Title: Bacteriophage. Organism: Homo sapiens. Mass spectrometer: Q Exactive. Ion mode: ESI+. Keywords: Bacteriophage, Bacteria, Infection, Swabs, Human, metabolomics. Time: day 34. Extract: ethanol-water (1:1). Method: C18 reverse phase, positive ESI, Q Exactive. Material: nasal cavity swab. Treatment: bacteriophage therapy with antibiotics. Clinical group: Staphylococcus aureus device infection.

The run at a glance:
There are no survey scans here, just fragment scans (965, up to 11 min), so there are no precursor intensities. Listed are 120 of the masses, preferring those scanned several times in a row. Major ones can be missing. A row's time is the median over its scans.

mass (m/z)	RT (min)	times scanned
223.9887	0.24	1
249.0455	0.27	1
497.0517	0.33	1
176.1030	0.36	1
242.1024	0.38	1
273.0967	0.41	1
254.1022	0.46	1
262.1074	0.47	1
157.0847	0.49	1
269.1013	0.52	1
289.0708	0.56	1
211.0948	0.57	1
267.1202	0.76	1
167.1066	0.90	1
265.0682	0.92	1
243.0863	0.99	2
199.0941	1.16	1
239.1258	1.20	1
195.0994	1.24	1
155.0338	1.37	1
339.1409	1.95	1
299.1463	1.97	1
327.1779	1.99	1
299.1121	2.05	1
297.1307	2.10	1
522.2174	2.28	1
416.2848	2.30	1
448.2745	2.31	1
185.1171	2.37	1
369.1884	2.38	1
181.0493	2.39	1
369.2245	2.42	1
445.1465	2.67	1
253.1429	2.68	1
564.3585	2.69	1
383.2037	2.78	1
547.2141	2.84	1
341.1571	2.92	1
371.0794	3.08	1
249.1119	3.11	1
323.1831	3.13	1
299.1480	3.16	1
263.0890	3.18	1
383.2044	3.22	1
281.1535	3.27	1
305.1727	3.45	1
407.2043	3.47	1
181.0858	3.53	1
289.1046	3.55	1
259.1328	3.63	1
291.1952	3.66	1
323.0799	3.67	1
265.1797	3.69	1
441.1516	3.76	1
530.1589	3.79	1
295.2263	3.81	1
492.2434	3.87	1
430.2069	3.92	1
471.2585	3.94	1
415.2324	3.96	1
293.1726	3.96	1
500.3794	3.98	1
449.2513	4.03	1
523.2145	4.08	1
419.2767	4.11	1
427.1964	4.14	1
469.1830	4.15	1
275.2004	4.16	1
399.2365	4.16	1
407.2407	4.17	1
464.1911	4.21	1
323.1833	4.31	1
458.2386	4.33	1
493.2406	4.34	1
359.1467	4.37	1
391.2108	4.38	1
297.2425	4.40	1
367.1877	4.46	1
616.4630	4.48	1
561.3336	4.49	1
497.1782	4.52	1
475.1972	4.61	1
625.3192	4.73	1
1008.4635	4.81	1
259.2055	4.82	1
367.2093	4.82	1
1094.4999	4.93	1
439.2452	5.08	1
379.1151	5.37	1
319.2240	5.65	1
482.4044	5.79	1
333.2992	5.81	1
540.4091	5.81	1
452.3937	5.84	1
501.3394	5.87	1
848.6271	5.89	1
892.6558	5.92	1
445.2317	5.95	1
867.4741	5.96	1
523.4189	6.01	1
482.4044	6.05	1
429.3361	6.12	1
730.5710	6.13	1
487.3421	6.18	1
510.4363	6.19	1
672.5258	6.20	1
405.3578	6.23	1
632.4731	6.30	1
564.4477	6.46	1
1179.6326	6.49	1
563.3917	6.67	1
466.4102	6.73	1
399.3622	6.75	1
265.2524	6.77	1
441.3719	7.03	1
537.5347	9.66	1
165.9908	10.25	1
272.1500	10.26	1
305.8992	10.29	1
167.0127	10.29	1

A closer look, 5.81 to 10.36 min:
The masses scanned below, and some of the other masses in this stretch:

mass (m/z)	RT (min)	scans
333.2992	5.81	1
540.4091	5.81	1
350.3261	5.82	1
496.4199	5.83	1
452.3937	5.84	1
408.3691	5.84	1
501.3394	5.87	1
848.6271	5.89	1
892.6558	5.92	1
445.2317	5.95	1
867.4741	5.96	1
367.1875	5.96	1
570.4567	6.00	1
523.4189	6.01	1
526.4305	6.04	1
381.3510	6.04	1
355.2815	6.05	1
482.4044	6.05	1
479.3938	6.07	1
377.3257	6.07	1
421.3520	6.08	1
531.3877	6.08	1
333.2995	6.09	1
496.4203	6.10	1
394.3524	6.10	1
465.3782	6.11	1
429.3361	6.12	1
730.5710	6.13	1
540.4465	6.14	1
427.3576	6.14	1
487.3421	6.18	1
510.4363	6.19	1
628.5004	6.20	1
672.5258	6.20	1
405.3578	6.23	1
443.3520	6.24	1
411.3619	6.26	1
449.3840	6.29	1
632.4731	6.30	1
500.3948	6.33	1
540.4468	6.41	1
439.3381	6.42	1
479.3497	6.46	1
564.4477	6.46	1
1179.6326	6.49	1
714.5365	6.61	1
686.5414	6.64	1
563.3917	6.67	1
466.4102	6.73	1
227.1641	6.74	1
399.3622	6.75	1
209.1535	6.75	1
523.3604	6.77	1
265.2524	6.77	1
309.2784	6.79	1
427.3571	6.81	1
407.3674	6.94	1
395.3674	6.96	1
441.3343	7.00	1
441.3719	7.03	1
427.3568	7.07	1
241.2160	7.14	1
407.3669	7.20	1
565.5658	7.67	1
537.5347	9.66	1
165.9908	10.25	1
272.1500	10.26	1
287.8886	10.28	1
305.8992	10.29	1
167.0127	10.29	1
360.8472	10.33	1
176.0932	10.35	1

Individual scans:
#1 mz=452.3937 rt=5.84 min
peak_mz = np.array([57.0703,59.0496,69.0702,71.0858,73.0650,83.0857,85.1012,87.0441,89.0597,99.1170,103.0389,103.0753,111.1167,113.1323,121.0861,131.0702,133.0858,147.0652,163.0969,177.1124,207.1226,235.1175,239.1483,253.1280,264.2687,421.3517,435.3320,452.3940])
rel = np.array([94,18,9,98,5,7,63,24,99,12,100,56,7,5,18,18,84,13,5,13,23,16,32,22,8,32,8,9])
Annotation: C24H54NO6+; most likely C24H50O6 as [M+NH4]+. No structure assigned. Estimated probability 0.92.
Assigned peaks: 57.0703 C4H9+ | 59.0496 C3H7O+ | 69.0702 C5H9+ | 71.0858 C5H11+ | 73.0650 C4H9O+ | 83.0857 C6H11+ | 85.1012 C6H13+ | 87.0441 C4H7O2+ | 99.1170 C7H15+ | 103.0389 C4H7O3+ | 103.0753 C5H11O2+ | 111.1167 C8H15+ | 113.1323 C8H17+ | 121.0861 C5H13O3+ | 131.0702 C6H11O3+ | 147.0652 C6H11O4+ | 163.0969 C7H15O4+ | 207.1226 C9H19O5+ | 239.1483 C10H23O6+ | 421.3517 C23H49O6+ loss of CH5N | 452.3940 C24H54NO6+ precursor
Candidates for C24H50O6 [M+NH4]+, with the chance of each: CCCCCCCCCCCCCCOCCOCCOCCOCCOCCO (49%) | other (51%)

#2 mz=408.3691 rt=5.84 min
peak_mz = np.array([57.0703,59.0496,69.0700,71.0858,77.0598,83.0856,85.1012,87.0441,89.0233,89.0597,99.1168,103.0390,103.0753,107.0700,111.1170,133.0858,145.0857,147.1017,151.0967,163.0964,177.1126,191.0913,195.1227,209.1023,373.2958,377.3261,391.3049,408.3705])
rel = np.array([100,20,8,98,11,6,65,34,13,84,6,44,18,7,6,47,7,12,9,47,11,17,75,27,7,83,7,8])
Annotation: [M+NH4]+ of C22H46O5; a weak lead is 2-[2-[2-(2-tetradecoxyethoxy)ethoxy]ethoxy]ethanol, CCCCCCCCCCCCCCOCCOCCOCCOCCO or something close to it. Estimated probability 0.52. Likely class: Organooxygen compounds.
Assigned peaks: 57.0703 C4H9+ | 59.0496 C3H7O+ | 69.0700 C5H9+ | 71.0858 C5H11+ | 77.0598 C3H9O2+ | 83.0856 C6H11+ | 85.1012 C6H13+ | 87.0441 C4H7O2+ | 89.0233 C3H5O3+ | 99.1168 C7H15+ | 103.0390 C4H7O3+ | 103.0753 C5H11O2+ | 107.0700 C4H11O3+ | 111.1170 C8H15+ | 145.0857 C7H13O3+ | 147.1017 C7H15O3+ | 151.0967 C6H15O4+ | 163.0964 C7H15O4+ | 195.1227 C8H19O5+ | 377.3261 C21H45O5+ loss of CH5N | 408.3705 C22H50NO5+ precursor
Candidates for C22H46O5 [M+NH4]+, with the chance of each: 2-[2-[2-(2-tetradecoxyethoxy)ethoxy]ethoxy]ethanol, CCCCCCCCCCCCCCOCCOCCOCCOCCO (20%) | other (80%)

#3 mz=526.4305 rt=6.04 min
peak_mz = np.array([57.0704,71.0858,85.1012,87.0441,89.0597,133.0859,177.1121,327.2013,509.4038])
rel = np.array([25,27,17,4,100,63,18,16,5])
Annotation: [M+NH4]+ of C27H56O8; a weak lead is CCCCCCCCCCCCCOCCOCCOCCOCCOCCOCCOCCO or something close to it. Estimated probability 0.69. Likely class: Organooxygen compounds.
Assigned peaks: 57.0704 C4H9+ | 71.0858 C5H11+ | 85.1012 C6H13+ | 87.0441 C4H7O2+ | 327.2013 C14H31O8+ | 509.4038 C27H57O8+ loss of NH3

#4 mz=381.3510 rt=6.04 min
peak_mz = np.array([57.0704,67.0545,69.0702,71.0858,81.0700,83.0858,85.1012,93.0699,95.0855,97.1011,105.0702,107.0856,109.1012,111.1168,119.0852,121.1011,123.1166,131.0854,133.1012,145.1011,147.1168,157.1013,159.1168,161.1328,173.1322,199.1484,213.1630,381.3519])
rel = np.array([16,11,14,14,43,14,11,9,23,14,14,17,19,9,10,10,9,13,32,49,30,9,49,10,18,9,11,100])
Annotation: C28H45+; most likely C28H48O2 as [M+H-2H2O]+. No structure assigned. Estimated probability 0.83. Likely class: Steroids and steroid derivatives.
Assigned peaks: 57.0704 C4H9+ | 67.0545 C5H7+ | 69.0702 C5H9+ | 71.0858 C5H11+ | 81.0700 C6H9+ | 83.0858 C6H11+ | 85.1012 C6H13+ | 93.0699 C7H9+ | 95.0855 C7H11+ | 97.1011 C7H13+ | 105.0702 C8H9+ | 107.0856 C8H11+ | 109.1012 C8H13+ | 111.1168 C8H15+ | 119.0852 C9H11+ | 121.1011 C9H13+ | 123.1166 C9H15+ | 131.0854 C10H11+ | 133.1012 C10H13+ | 145.1011 C11H13+ | 147.1168 C11H15+ | 157.1013 C12H13+ | 159.1168 C12H15+ | 161.1328 C12H17+ | 173.1322 C13H17+ | 199.1484 C15H19+ | 213.1630 C16H21+ | 381.3519 C28H45+ precursor

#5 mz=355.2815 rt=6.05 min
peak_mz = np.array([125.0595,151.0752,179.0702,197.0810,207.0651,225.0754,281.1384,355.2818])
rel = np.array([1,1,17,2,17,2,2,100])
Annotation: Ion formula probably C19H40NaO4+. A better scan would help confirm this.

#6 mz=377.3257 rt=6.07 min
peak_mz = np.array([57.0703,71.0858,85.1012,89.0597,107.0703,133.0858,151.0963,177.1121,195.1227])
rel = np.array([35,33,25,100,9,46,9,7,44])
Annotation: Ion formula C21H45O5+; adduct and structure open. Estimated probability 1.00. Likely class: Organooxygen compounds.
Assigned peaks: 57.0703 C4H9+ | 71.0858 C5H11+ | 85.1012 C6H13+ | 107.0703 C4H11O3+ | 151.0963 C6H15O4+ | 195.1227 C8H19O5+

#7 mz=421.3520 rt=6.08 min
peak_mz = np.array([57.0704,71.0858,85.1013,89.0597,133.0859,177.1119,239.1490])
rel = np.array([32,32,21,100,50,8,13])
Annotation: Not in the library, but it fragments like Laureth-5 (CCCCCCCCCCCCOCCOCCOCCOCCOCCO) offset by +14.0157 = +CH2. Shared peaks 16, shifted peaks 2. So [M+H]+ of C23H48O6. Likely change: one more CH2 (methylated form or homolog).
Assigned peaks: 57.0704 C4H9+ | 71.0858 C5H11+ | 85.1013 C6H13+ | 239.1490 C10H23O6+

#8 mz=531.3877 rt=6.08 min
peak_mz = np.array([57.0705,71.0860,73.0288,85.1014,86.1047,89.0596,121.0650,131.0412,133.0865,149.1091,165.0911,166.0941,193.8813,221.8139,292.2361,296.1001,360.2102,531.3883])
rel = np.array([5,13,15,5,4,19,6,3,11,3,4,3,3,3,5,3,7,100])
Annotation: Appears at about the same time as scan 3, and together they fit one molecule, C27H56O8, as [M+NH4]+ there and [M+Na]+ here. [M+Na]+ of C27H56O8; a weak lead is CCCCCCCCCCCCCOCCOCCOCCOCCOCCOCCOCCO or something close to it. Estimated probability 0.57. Likely class: Organooxygen compounds. This ion alone may not settle the call.
Assigned peaks: 57.0705 C4H9+ | 71.0860 C5H11+ | 73.0288 C3H5O2+ | 85.1014 C6H13+ | 121.0650 C8H9O+ | 165.0911 C10H13O2+ | 531.3883 C27H56NaO8+ precursor

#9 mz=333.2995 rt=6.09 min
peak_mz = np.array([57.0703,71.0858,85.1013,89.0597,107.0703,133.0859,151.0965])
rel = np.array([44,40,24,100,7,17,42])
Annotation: [M+H]+ of C19H40O4; a weak lead is 2-[2-(2-tridecoxyethoxy)ethoxy]ethanol, CCCCCCCCCCCCCOCCOCCOCCO or something close to it. Estimated probability 0.64. Likely class: Organooxygen compounds.
Assigned peaks: 57.0703 C4H9+ | 71.0858 C5H11+ | 85.1013 C6H13+ | 107.0703 C4H11O3+ | 151.0965 C6H15O4+

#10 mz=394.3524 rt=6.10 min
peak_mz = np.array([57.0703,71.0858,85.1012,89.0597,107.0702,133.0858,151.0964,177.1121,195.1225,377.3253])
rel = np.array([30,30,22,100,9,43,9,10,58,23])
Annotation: C21H48NO5+; most likely C21H44O5 as [M+NH4]+. No structure assigned. Estimated probability 0.99. Likely class: Organooxygen compounds.
Assigned peaks: 57.0703 C4H9+ | 71.0858 C5H11+ | 85.1012 C6H13+ | 107.0702 C4H11O3+ | 151.0964 C6H15O4+ | 195.1225 C8H19O5+ | 377.3253 C21H45O5+ loss of NH3

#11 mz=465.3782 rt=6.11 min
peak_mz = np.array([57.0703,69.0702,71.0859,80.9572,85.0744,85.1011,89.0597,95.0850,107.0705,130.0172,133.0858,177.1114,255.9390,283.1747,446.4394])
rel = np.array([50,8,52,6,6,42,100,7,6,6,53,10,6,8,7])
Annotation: C25H53O7+; most likely C25H52O7 as [M+H]+. No structure assigned. Estimated probability 0.96. Likely class: Organooxygen compounds.
Assigned peaks: 57.0703 C4H9+ | 69.0702 C5H9+ | 71.0859 C5H11+ | 85.1011 C6H13+ | 95.0850 C7H11+ | 107.0705 C4H11O3+ | 283.1747 C12H27O7+

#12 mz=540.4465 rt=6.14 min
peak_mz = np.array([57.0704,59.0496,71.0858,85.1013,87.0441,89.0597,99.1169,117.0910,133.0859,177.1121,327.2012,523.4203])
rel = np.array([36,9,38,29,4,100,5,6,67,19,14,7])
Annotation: C28H62NO8+; most likely C28H58O8 as [M+NH4]+. No structure assigned. Estimated probability 0.98. Likely class: Organooxygen compounds.
Assigned peaks: 57.0704 C4H9+ | 59.0496 C3H7O+ | 71.0858 C5H11+ | 85.1013 C6H13+ | 87.0441 C4H7O2+ | 99.1169 C7H15+ | 117.0910 C6H13O2+ | 327.2012 C14H31O8+ | 523.4203 C28H59O8+ loss of NH3
Candidates for C28H58O8 [M+NH4]+, with the chance of each: CCCCCCCCCCCCCCOCCOCCOCCOCCOCCOCCOCCO (48%) | other (52%)

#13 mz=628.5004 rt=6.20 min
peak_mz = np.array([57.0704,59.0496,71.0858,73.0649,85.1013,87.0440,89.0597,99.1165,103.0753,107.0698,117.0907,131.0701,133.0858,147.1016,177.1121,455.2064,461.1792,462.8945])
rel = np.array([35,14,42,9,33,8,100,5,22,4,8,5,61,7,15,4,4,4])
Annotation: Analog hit: Polidocanol | CCCCCCCCCCCCOCCOCCOCCOCCOCCOCCOCCOCCOCCO | [M+NH4]+ | delta +28.0313 | +C2H4. (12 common, 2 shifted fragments) So [M+NH4]+ of C32H66O10. Reads as C2H4 more (chain two carbons longer, or two methyls). The link is tentative.
Assigned peaks: 57.0704 C4H9+ | 71.0858 C5H11+ | 73.0649 C4H9O+ | 85.1013 C6H13+ | 87.0440 C4H7O2+ | 89.0597 C4H9O2+ | 99.1165 C7H15+ | 107.0698 C4H11O3+ | 117.0907 C6H13O2+ | 131.0701 C6H11O3+ | 133.0858 C6H13O3+ | 177.1121 C8H17O4+

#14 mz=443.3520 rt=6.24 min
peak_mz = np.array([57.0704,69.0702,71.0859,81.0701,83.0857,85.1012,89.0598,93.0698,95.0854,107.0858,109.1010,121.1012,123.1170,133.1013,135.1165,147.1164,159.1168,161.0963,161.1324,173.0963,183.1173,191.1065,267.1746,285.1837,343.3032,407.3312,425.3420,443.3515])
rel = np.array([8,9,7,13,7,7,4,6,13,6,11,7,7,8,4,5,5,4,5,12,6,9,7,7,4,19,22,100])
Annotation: C29H47O3+; most likely C29H46O3 as [M+H]+. No structure assigned. Estimated probability 0.84.
Assigned peaks: 57.0704 C4H9+ | 69.0702 C5H9+ | 71.0859 C5H11+ | 81.0701 C6H9+ | 83.0857 C6H11+ | 85.1012 C6H13+ | 93.0698 C7H9+ | 95.0854 C7H11+ | 107.0858 C8H11+ | 109.1010 C8H13+ | 121.1012 C9H13+ | 123.1170 C9H15+ | 133.1013 C10H13+ | 135.1165 C10H15+ | 147.1164 C11H15+ | 159.1168 C12H15+ | 161.0963 C11H13O+ | 161.1324 C12H17+ | 173.0963 C12H13O+ | 183.1173 C14H15+ | 191.1065 C12H15O2+ | 407.3312 C29H43O+ loss of 2 H2O | 425.3420 C29H45O2+ loss of H2O | 443.3515 C29H47O3+ precursor
Candidates for C29H46O3 [M+H]+, with the chance of each: 5alpha,8alpha-epidioxysterol, CC(C)C(C)C1CC1C(C)C1CCC2C1(C)CCC1C23C=CC2(CC(O)CCC12C)OO3 (16%) | 7-dehydroporiferasterol peroxide, CCC(C=CC(C)C1CCC2C1(C)CCC1C23C=CC2(CC(O)CCC12C)OO3)C(C)C (9%) | CCC(CC(O)C(C)C1CCC2C3CCC4=CC(=O)CC(O)C4(C)C3=CCC21C)C(C)C (3%) | other (72%)

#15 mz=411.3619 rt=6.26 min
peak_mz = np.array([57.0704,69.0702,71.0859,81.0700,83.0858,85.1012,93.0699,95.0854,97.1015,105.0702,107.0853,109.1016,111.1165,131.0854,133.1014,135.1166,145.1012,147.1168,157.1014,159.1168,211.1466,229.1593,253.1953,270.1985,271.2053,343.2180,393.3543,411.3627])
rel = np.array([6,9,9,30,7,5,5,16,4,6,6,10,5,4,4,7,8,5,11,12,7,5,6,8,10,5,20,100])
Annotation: Ion formula C29H47O+; adduct and structure open. Estimated probability 1.00.
Assigned peaks: 57.0704 C4H9+ | 69.0702 C5H9+ | 71.0859 C5H11+ | 81.0700 C6H9+ | 83.0858 C6H11+ | 85.1012 C6H13+ | 93.0699 C7H9+ | 95.0854 C7H11+ | 97.1015 C7H13+ | 105.0702 C8H9+ | 107.0853 C8H11+ | 109.1016 C8H13+ | 111.1165 C8H15+ | 131.0854 C10H11+ | 133.1014 C10H13+ | 135.1166 C10H15+ | 145.1012 C11H13+ | 147.1168 C11H15+ | 157.1014 C12H13+ | 159.1168 C12H15+ | 229.1593 C16H21O+ | 253.1953 C19H25+ | 270.1985 C19H26O+• | 271.2053 C19H27O+ | 411.3627 C29H47O+ precursor

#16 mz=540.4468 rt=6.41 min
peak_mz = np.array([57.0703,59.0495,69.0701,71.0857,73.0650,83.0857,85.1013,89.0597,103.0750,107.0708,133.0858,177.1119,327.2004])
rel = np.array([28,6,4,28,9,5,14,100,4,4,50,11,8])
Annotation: C28H62NO8+; most likely C28H58O8 as [M+NH4]+. No structure assigned. Estimated probability 0.98. Likely class: Organooxygen compounds.
Assigned peaks: 57.0703 C4H9+ | 59.0495 C3H7O+ | 69.0701 C5H9+ | 71.0857 C5H11+ | 73.0650 C4H9O+ | 83.0857 C6H11+ | 85.1013 C6H13+ | 103.0750 C5H11O2+ | 107.0708 C4H11O3+ | 327.2004 C14H31O8+
Candidates for C28H58O8 [M+NH4]+, with the chance of each: CCCCCCCCCCCCCCOCCOCCOCCOCCOCCOCCOCCO (48%) | other (52%)

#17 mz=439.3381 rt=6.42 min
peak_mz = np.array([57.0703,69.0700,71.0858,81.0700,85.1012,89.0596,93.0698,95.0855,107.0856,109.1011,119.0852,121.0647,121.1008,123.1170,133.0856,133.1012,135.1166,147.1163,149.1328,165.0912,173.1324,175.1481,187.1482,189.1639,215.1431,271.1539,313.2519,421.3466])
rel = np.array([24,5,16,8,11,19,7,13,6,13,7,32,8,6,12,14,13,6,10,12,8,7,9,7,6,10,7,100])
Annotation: Fragments with one fitting formula: 173.1324 C13H17+, 165.0912 C10H13O2+, 149.1328 C11H17+, 147.1163 C11H15+, 135.1166 C10H15+, 133.1012 C10H13+, 133.0856 C6H13O3+, 123.1170 C9H15+, 121.1008 C9H13+, 121.0647 C8H9O+, 119.0852 C9H11+, 109.1011 C8H13+, 107.0856 C8H11+, 95.0855 C7H11+, 93.0698 C7H9+, 89.0596 C4H9O2+, 85.1012 C6H13+, 81.0700 C6H9+, 71.0858 C5H11+, 69.0700 C5H9+, 57.0703 C4H9+. Commonly read as 89.0596 (polyethylene glycol unit), though other structures fit. No formula scored well. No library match.

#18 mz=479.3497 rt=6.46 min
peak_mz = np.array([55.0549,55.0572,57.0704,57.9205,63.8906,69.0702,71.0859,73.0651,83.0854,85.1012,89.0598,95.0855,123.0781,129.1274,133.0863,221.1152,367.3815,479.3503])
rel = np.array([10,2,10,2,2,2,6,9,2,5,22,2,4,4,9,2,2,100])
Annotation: Ion formula probably C30H48NaO3+. This ion alone may not settle the call. Estimated probability 0.62.
Assigned peaks: 55.0549 C4H7+ | 57.0704 C4H9+ | 69.0702 C5H9+ | 71.0859 C5H11+ | 73.0651 C4H9O+ | 83.0854 C6H11+ | 85.1012 C6H13+ | 95.0855 C7H11+ | 123.0781 C6H12NaO+ | 129.1274 C8H17O+ | 221.1152 C11H18NaO3+ | 479.3503 C30H48NaO3+ precursor

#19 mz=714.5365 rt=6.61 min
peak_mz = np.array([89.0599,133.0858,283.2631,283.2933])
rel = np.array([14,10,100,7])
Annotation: C36H76NO12+; most likely C36H72O12 as [M+NH4]+. No structure assigned. Estimated probability 0.96. Likely class: Fatty Acyls.
Assigned peaks: 89.0599 C4H9O2+ | 133.0858 C6H13O3+ | 283.2631 C18H35O2+
Candidates for C36H72O12 [M+NH4]+, with the chance of each: CCCCCCCCCCCCCCCC(=O)OCCOCCOCCOCCOCCOCCOCCOCCOCCOCCO (51%) | other (49%)

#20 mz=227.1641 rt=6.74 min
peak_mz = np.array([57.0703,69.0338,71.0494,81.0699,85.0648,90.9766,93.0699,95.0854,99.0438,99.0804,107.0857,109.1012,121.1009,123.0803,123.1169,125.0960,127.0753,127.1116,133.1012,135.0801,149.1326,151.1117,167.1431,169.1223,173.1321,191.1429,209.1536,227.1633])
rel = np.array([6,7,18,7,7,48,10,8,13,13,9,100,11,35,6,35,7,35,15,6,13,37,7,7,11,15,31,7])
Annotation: C13H23O3+; most likely C13H22O3 as [M+H]+. No structure assigned. Estimated probability 0.88.
Assigned peaks: 57.0703 C4H9+ | 69.0338 C4H5O+ | 71.0494 C4H7O+ | 81.0699 C6H9+ | 85.0648 C5H9O+ | 93.0699 C7H9+ | 95.0854 C7H11+ | 99.0438 C5H7O2+ | 99.0804 C6H11O+ | 107.0857 C8H11+ | 109.1012 C8H13+ | 121.1009 C9H13+ | 123.0803 C8H11O+ | 123.1169 C9H15+ | 125.0960 C8H13O+ | 127.0753 C7H11O2+ | 127.1116 C8H15O+ | 133.1012 C10H13+ | 149.1326 C11H17+ loss of C2H6O3 | 151.1117 C10H15O+ loss of C3H8O2 | 167.1431 C11H19O+ loss of C2H4O2 | 169.1223 C10H17O2+ loss of C3H6O | 173.1321 C13H17+ loss of 3 H2O | 191.1429 C13H19O+ loss of 2 H2O | 209.1536 C13H21O2+ loss of H2O | 227.1633 C13H23O3+ precursor
Candidates for C13H22O3 [M+H]+, with the chance of each: 6,6-dimethyl-2,5,10-undecanetrione, CC(=O)CCCC(C)(C)C(=O)CCC(C)=O (10%) | other (90%)

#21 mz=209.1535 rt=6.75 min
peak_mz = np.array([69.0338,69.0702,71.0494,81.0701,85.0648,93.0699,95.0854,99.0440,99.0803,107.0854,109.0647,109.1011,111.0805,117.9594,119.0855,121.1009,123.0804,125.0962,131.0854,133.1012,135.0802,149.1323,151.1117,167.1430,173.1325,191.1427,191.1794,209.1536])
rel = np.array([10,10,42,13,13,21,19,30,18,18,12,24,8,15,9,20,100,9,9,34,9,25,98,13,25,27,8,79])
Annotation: Ion formula C13H21O2+; adduct and structure open. Estimated probability 1.00.
Assigned peaks: 69.0338 C4H5O+ | 69.0702 C5H9+ | 71.0494 C4H7O+ | 81.0701 C6H9+ | 85.0648 C5H9O+ | 93.0699 C7H9+ | 95.0854 C7H11+ | 99.0440 C5H7O2+ | 99.0803 C6H11O+ | 107.0854 C8H11+ | 109.0647 C7H9O+ | 109.1011 C8H13+ | 111.0805 C7H11O+ loss of C6H10O | 119.0855 C9H11+ loss of C4H10O2 | 121.1009 C9H13+ loss of C4H8O2 | 123.0804 C8H11O+ loss of C5H10O | 125.0962 C8H13O+ loss of C5H8O | 131.0854 C10H11+ | 133.1012 C10H13+ loss of C3H8O2 | 135.0802 C9H11O+ loss of C4H10O | 149.1323 C11H17+ loss of C2H4O2 | 151.1117 C10H15O+ loss of C3H6O | 167.1430 C11H19O+ loss of C2H2O | 173.1325 C13H17+ loss of 2 H2O | 191.1427 C13H19O+ loss of H2O | 209.1536 C13H21O2+ precursor

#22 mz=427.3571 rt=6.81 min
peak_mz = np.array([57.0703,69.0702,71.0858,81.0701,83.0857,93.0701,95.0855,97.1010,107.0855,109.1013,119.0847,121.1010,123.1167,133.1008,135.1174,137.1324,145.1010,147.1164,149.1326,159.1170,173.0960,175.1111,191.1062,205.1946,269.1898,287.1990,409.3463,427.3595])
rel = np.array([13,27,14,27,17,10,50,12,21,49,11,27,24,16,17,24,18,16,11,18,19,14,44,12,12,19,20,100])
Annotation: Ion formula C29H47O2+; adduct and structure open. Estimated probability 0.98. Likely class: Steroids and steroid derivatives.
Assigned peaks: 57.0703 C4H9+ | 69.0702 C5H9+ | 71.0858 C5H11+ | 81.0701 C6H9+ | 83.0857 C6H11+ | 93.0701 C7H9+ | 95.0855 C7H11+ | 97.1010 C7H13+ | 107.0855 C8H11+ | 109.1013 C8H13+ | 119.0847 C9H11+ | 121.1010 C9H13+ | 123.1167 C9H15+ | 133.1008 C10H13+ | 135.1174 C10H15+ | 137.1324 C10H17+ | 145.1010 C11H13+ | 147.1164 C11H15+ | 149.1326 C11H17+ | 159.1170 C12H15+ | 173.0960 C12H13O+ | 175.1111 C12H15O+ | 191.1062 C12H15O2+ | 205.1946 C15H25+ | 269.1898 C19H25O+ | 409.3463 C29H45O+ loss of H2O | 427.3595 C29H47O2+ precursor

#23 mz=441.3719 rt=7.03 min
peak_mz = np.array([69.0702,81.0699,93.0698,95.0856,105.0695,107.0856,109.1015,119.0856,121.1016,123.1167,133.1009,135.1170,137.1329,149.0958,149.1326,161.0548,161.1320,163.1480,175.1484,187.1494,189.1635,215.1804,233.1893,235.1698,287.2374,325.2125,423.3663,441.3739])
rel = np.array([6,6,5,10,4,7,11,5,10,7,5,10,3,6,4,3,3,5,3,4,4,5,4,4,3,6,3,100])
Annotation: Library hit: 11-oxo-alpha-amyrin; C30H48O2; [M+H]+; CC1CCC2(C)CCC3(C)C(=CC(=O)C4C5(C)CCC(O)C(C)(C)C5CCC43C)C2C1C.
Assigned peaks: 69.0702 C5H9+ | 81.0699 C6H9+ | 93.0698 C7H9+ | 95.0856 C7H11+ | 107.0856 C8H11+ | 109.1015 C8H13+ | 119.0856 C9H11+ | 121.1016 C9H13+ | 123.1167 C9H15+ | 133.1009 C10H13+ | 135.1170 C10H15+ | 137.1329 C10H17+ | 149.0958 C10H13O+ | 149.1326 C11H17+ | 161.1320 C12H17+ | 163.1480 C12H19+ | 175.1484 C13H19+ | 189.1635 C14H21+ | 215.1804 C16H23+ | 233.1893 C16H25O+ | 235.1698 C15H23O2+ | 287.2374 C20H31O+ | 441.3739 C30H49O2+ precursor

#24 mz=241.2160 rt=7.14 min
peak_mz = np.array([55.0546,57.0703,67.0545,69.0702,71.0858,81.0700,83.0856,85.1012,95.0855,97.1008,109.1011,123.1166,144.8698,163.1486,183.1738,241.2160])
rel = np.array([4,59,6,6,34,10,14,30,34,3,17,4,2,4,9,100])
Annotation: Ion formula C15H29O2+; adduct and structure open. Estimated probability 1.00. Likely class: Fatty Acyls.
Assigned peaks: 55.0546 C4H7+ | 57.0703 C4H9+ | 67.0545 C5H7+ | 69.0702 C5H9+ | 71.0858 C5H11+ | 81.0700 C6H9+ | 83.0856 C6H11+ | 85.1012 C6H13+ | 95.0855 C7H11+ | 97.1008 C7H13+ | 109.1011 C8H13+ | 123.1166 C9H15+ | 163.1486 C12H19+ | 183.1738 C12H23O+ loss of C3H6O | 241.2160 C15H29O2+ precursor

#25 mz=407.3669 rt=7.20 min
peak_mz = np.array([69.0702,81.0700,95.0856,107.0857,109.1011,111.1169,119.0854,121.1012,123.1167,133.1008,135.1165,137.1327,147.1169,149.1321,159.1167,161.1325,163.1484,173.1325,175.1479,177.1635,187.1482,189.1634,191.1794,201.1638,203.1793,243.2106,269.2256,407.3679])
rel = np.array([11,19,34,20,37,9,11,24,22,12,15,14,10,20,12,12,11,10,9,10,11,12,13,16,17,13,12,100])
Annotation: Ion formula C30H47+; adduct and structure open. Estimated probability 0.97.
Assigned peaks: 69.0702 C5H9+ | 81.0700 C6H9+ | 95.0856 C7H11+ | 107.0857 C8H11+ | 109.1011 C8H13+ | 111.1169 C8H15+ | 119.0854 C9H11+ | 121.1012 C9H13+ | 123.1167 C9H15+ | 133.1008 C10H13+ | 135.1165 C10H15+ | 137.1327 C10H17+ | 147.1169 C11H15+ | 149.1321 C11H17+ | 159.1167 C12H15+ | 161.1325 C12H17+ | 163.1484 C12H19+ | 173.1325 C13H17+ | 175.1479 C13H19+ | 177.1635 C13H21+ | 187.1482 C14H19+ | 189.1634 C14H21+ | 191.1794 C14H23+ | 201.1638 C15H21+ | 203.1793 C15H23+ | 243.2106 C18H27+ | 269.2256 C20H29+ | 407.3679 C30H47+ precursor

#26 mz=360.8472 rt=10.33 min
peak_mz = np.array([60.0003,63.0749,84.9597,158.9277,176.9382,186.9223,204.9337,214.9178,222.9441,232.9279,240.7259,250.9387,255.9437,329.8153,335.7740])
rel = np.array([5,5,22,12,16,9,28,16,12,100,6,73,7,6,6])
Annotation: Likely inorganic or metal-containing ion. Estimated probability 0.80.

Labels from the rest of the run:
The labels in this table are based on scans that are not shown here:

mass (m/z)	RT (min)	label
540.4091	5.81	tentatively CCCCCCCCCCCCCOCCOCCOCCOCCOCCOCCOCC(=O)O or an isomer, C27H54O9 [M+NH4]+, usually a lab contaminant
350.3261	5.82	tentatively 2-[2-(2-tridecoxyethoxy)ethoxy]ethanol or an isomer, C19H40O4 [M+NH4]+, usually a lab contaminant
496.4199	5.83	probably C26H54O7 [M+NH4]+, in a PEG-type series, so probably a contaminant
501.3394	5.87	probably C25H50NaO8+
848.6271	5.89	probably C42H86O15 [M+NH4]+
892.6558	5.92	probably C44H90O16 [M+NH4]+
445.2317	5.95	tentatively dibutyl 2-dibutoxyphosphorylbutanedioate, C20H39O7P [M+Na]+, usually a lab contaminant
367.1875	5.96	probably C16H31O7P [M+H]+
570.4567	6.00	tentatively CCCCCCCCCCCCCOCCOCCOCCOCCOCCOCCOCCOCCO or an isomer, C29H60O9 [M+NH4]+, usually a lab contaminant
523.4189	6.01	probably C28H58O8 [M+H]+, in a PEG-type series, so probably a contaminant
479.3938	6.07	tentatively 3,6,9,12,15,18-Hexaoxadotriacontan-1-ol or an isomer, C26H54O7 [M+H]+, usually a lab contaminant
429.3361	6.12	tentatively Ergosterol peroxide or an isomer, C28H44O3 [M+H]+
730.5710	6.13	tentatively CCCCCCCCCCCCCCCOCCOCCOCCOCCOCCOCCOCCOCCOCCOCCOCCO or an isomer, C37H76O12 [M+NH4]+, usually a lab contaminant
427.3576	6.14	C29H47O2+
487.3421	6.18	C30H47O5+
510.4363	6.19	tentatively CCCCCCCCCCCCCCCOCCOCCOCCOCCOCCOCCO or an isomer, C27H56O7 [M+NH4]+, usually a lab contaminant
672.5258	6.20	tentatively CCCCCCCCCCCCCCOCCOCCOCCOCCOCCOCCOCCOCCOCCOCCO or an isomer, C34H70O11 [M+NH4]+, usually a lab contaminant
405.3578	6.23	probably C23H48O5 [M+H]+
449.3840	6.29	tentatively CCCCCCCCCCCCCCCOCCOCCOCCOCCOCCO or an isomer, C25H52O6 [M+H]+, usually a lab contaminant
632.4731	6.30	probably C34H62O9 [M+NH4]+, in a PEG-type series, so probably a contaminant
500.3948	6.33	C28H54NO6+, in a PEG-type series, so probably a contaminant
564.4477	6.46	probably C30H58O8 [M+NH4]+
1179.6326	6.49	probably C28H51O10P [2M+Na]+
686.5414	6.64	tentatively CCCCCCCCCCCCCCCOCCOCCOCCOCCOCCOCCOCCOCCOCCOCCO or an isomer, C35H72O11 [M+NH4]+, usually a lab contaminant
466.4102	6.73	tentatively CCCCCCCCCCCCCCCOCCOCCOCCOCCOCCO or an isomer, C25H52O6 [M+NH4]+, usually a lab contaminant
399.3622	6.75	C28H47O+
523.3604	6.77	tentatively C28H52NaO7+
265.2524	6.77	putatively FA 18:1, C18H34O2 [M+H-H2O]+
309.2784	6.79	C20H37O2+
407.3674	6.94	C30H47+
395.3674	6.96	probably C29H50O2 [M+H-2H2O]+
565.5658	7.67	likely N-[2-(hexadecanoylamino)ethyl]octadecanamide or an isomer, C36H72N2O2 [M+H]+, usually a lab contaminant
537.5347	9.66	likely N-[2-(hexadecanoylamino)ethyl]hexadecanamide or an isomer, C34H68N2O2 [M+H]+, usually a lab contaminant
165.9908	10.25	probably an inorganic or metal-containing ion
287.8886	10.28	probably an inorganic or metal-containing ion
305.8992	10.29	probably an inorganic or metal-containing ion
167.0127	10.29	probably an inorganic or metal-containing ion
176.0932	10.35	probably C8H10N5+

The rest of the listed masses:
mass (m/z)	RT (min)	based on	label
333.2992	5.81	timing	probably [M+H]+ of the molecule that gives 350.3261 (tentatively 2-[2-(2-tridecoxyethoxy)ethoxy]ethanol or an isomer), usually a lab contaminant
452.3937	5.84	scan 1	probably C24H50O6 [M+NH4]+, in a PEG-type series, so probably a contaminant
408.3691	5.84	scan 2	tentatively 2-[2-[2-(2-tetradecoxyethoxy)ethoxy]ethoxy]ethanol or an isomer, C22H46O5 [M+NH4]+, usually a lab contaminant
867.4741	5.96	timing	probably [2M+Na]+ of the molecule that gives 445.2317 (tentatively dibutyl 2-dibutoxyphosphorylbutanedioate), usually a lab contaminant
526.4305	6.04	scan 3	tentatively CCCCCCCCCCCCCOCCOCCOCCOCCOCCOCCOCCO or an isomer, C27H56O8 [M+NH4]+, usually a lab contaminant
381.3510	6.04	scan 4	probably C28H48O2 [M+H-2H2O]+
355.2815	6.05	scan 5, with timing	probably [M+Na]+ of the molecule that gives 333.2995 (tentatively 2-[2-(2-tridecoxyethoxy)ethoxy]ethanol or an isomer), usually a lab contaminant
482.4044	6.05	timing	probably [M+NH4]+ of the molecule that gives 465.3782 (C25H52O7), in a PEG-type series, so probably a contaminant
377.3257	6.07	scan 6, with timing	probably [M+H]+ of the molecule that gives 394.3524 (C21H44O5), in a PEG-type series, so probably a contaminant
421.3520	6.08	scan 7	probably C23H48O6 [M+H]+, in a PEG-type series, so probably a contaminant
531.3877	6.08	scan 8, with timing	probably [M+Na]+ of the molecule that gives 526.4305 (tentatively CCCCCCCCCCCCCOCCOCCOCCOCCOCCOCCOCCO or an isomer), usually a lab contaminant
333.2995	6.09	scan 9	tentatively 2-[2-(2-tridecoxyethoxy)ethoxy]ethanol or an isomer, C19H40O4 [M+H]+, usually a lab contaminant
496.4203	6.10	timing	probably [M+NH4]+ of the molecule that gives 479.3938 (tentatively 3,6,9,12,15,18-Hexaoxadotriacontan-1-ol or an isomer), usually a lab contaminant
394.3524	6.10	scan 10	probably C21H44O5 [M+NH4]+, in a PEG-type series, so probably a contaminant
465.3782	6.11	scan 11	probably C25H52O7 [M+H]+, in a PEG-type series, so probably a contaminant
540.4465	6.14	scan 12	probably C28H58O8 [M+NH4]+, in a PEG-type series, so probably a contaminant
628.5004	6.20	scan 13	probably C32H66O10 [M+NH4]+, in a PEG-type series, so probably a contaminant
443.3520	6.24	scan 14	probably C29H46O3 [M+H]+
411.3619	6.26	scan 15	C29H47O+
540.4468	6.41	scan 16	probably C28H58O8 [M+NH4]+, in a PEG-type series, so probably a contaminant
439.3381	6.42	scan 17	unknown
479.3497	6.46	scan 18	tentatively C30H48NaO3+
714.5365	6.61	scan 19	probably C36H72O12 [M+NH4]+
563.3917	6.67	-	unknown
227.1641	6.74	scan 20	probably C13H22O3 [M+H]+
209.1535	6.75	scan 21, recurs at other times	C13H21O2+ (perhaps background, or a peak's tail)
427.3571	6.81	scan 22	C29H47O2+
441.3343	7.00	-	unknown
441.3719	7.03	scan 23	putatively 11-oxo-alpha-amyrin, C30H48O2 [M+H]+
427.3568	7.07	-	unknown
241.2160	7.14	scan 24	C15H29O2+
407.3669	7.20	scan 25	C30H47+
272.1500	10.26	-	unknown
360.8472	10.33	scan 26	probably an inorganic or metal-containing ion

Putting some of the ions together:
- At 5.82 min, 2 masses probably come from one molecule, tentatively 2-[2-(2-tridecoxyethoxy)ethoxy]ethanol or an isomer (C19H40O4), usually a lab contaminant: 350.3261 [M+NH4]+ and 333.2992 [M+H]+.
- At 5.95 min, 2 masses probably come from one molecule, tentatively dibutyl 2-dibutoxyphosphorylbutanedioate (C20H39O7P), usually a lab contaminant: 445.2317 [M+Na]+ and 867.4741 [2M+Na]+.
- At 6.04 min, 2 masses probably come from one molecule, tentatively CCCCCCCCCCCCCOCCOCCOCCOCCOCCOCCOCCO or an isomer (C27H56O8), usually a lab contaminant: 526.4305 [M+NH4]+ and 531.3877 [M+Na]+.
- At 6.07 min, 2 masses probably come from one molecule, tentatively 3,6,9,12,15,18-Hexaoxadotriacontan-1-ol or an isomer (C26H54O7), usually a lab contaminant: 479.3938 [M+H]+ and 496.4203 [M+NH4]+.
- At 6.09 min, 2 masses probably come from one molecule, tentatively 2-[2-(2-tridecoxyethoxy)ethoxy]ethanol or an isomer (C19H40O4), usually a lab contaminant: 333.2995 [M+H]+ and 355.2815 [M+Na]+.
- At 6.10 min, 2 masses probably come from one molecule, C21H44O5, in a PEG-type series, so probably a contaminant: 394.3524 [M+NH4]+ and 377.3257 [M+H]+.
- At 6.11 min, 2 masses probably come from one molecule, C25H52O7, in a PEG-type series, so probably a contaminant: 465.3782 [M+H]+ and 482.4044 [M+NH4]+.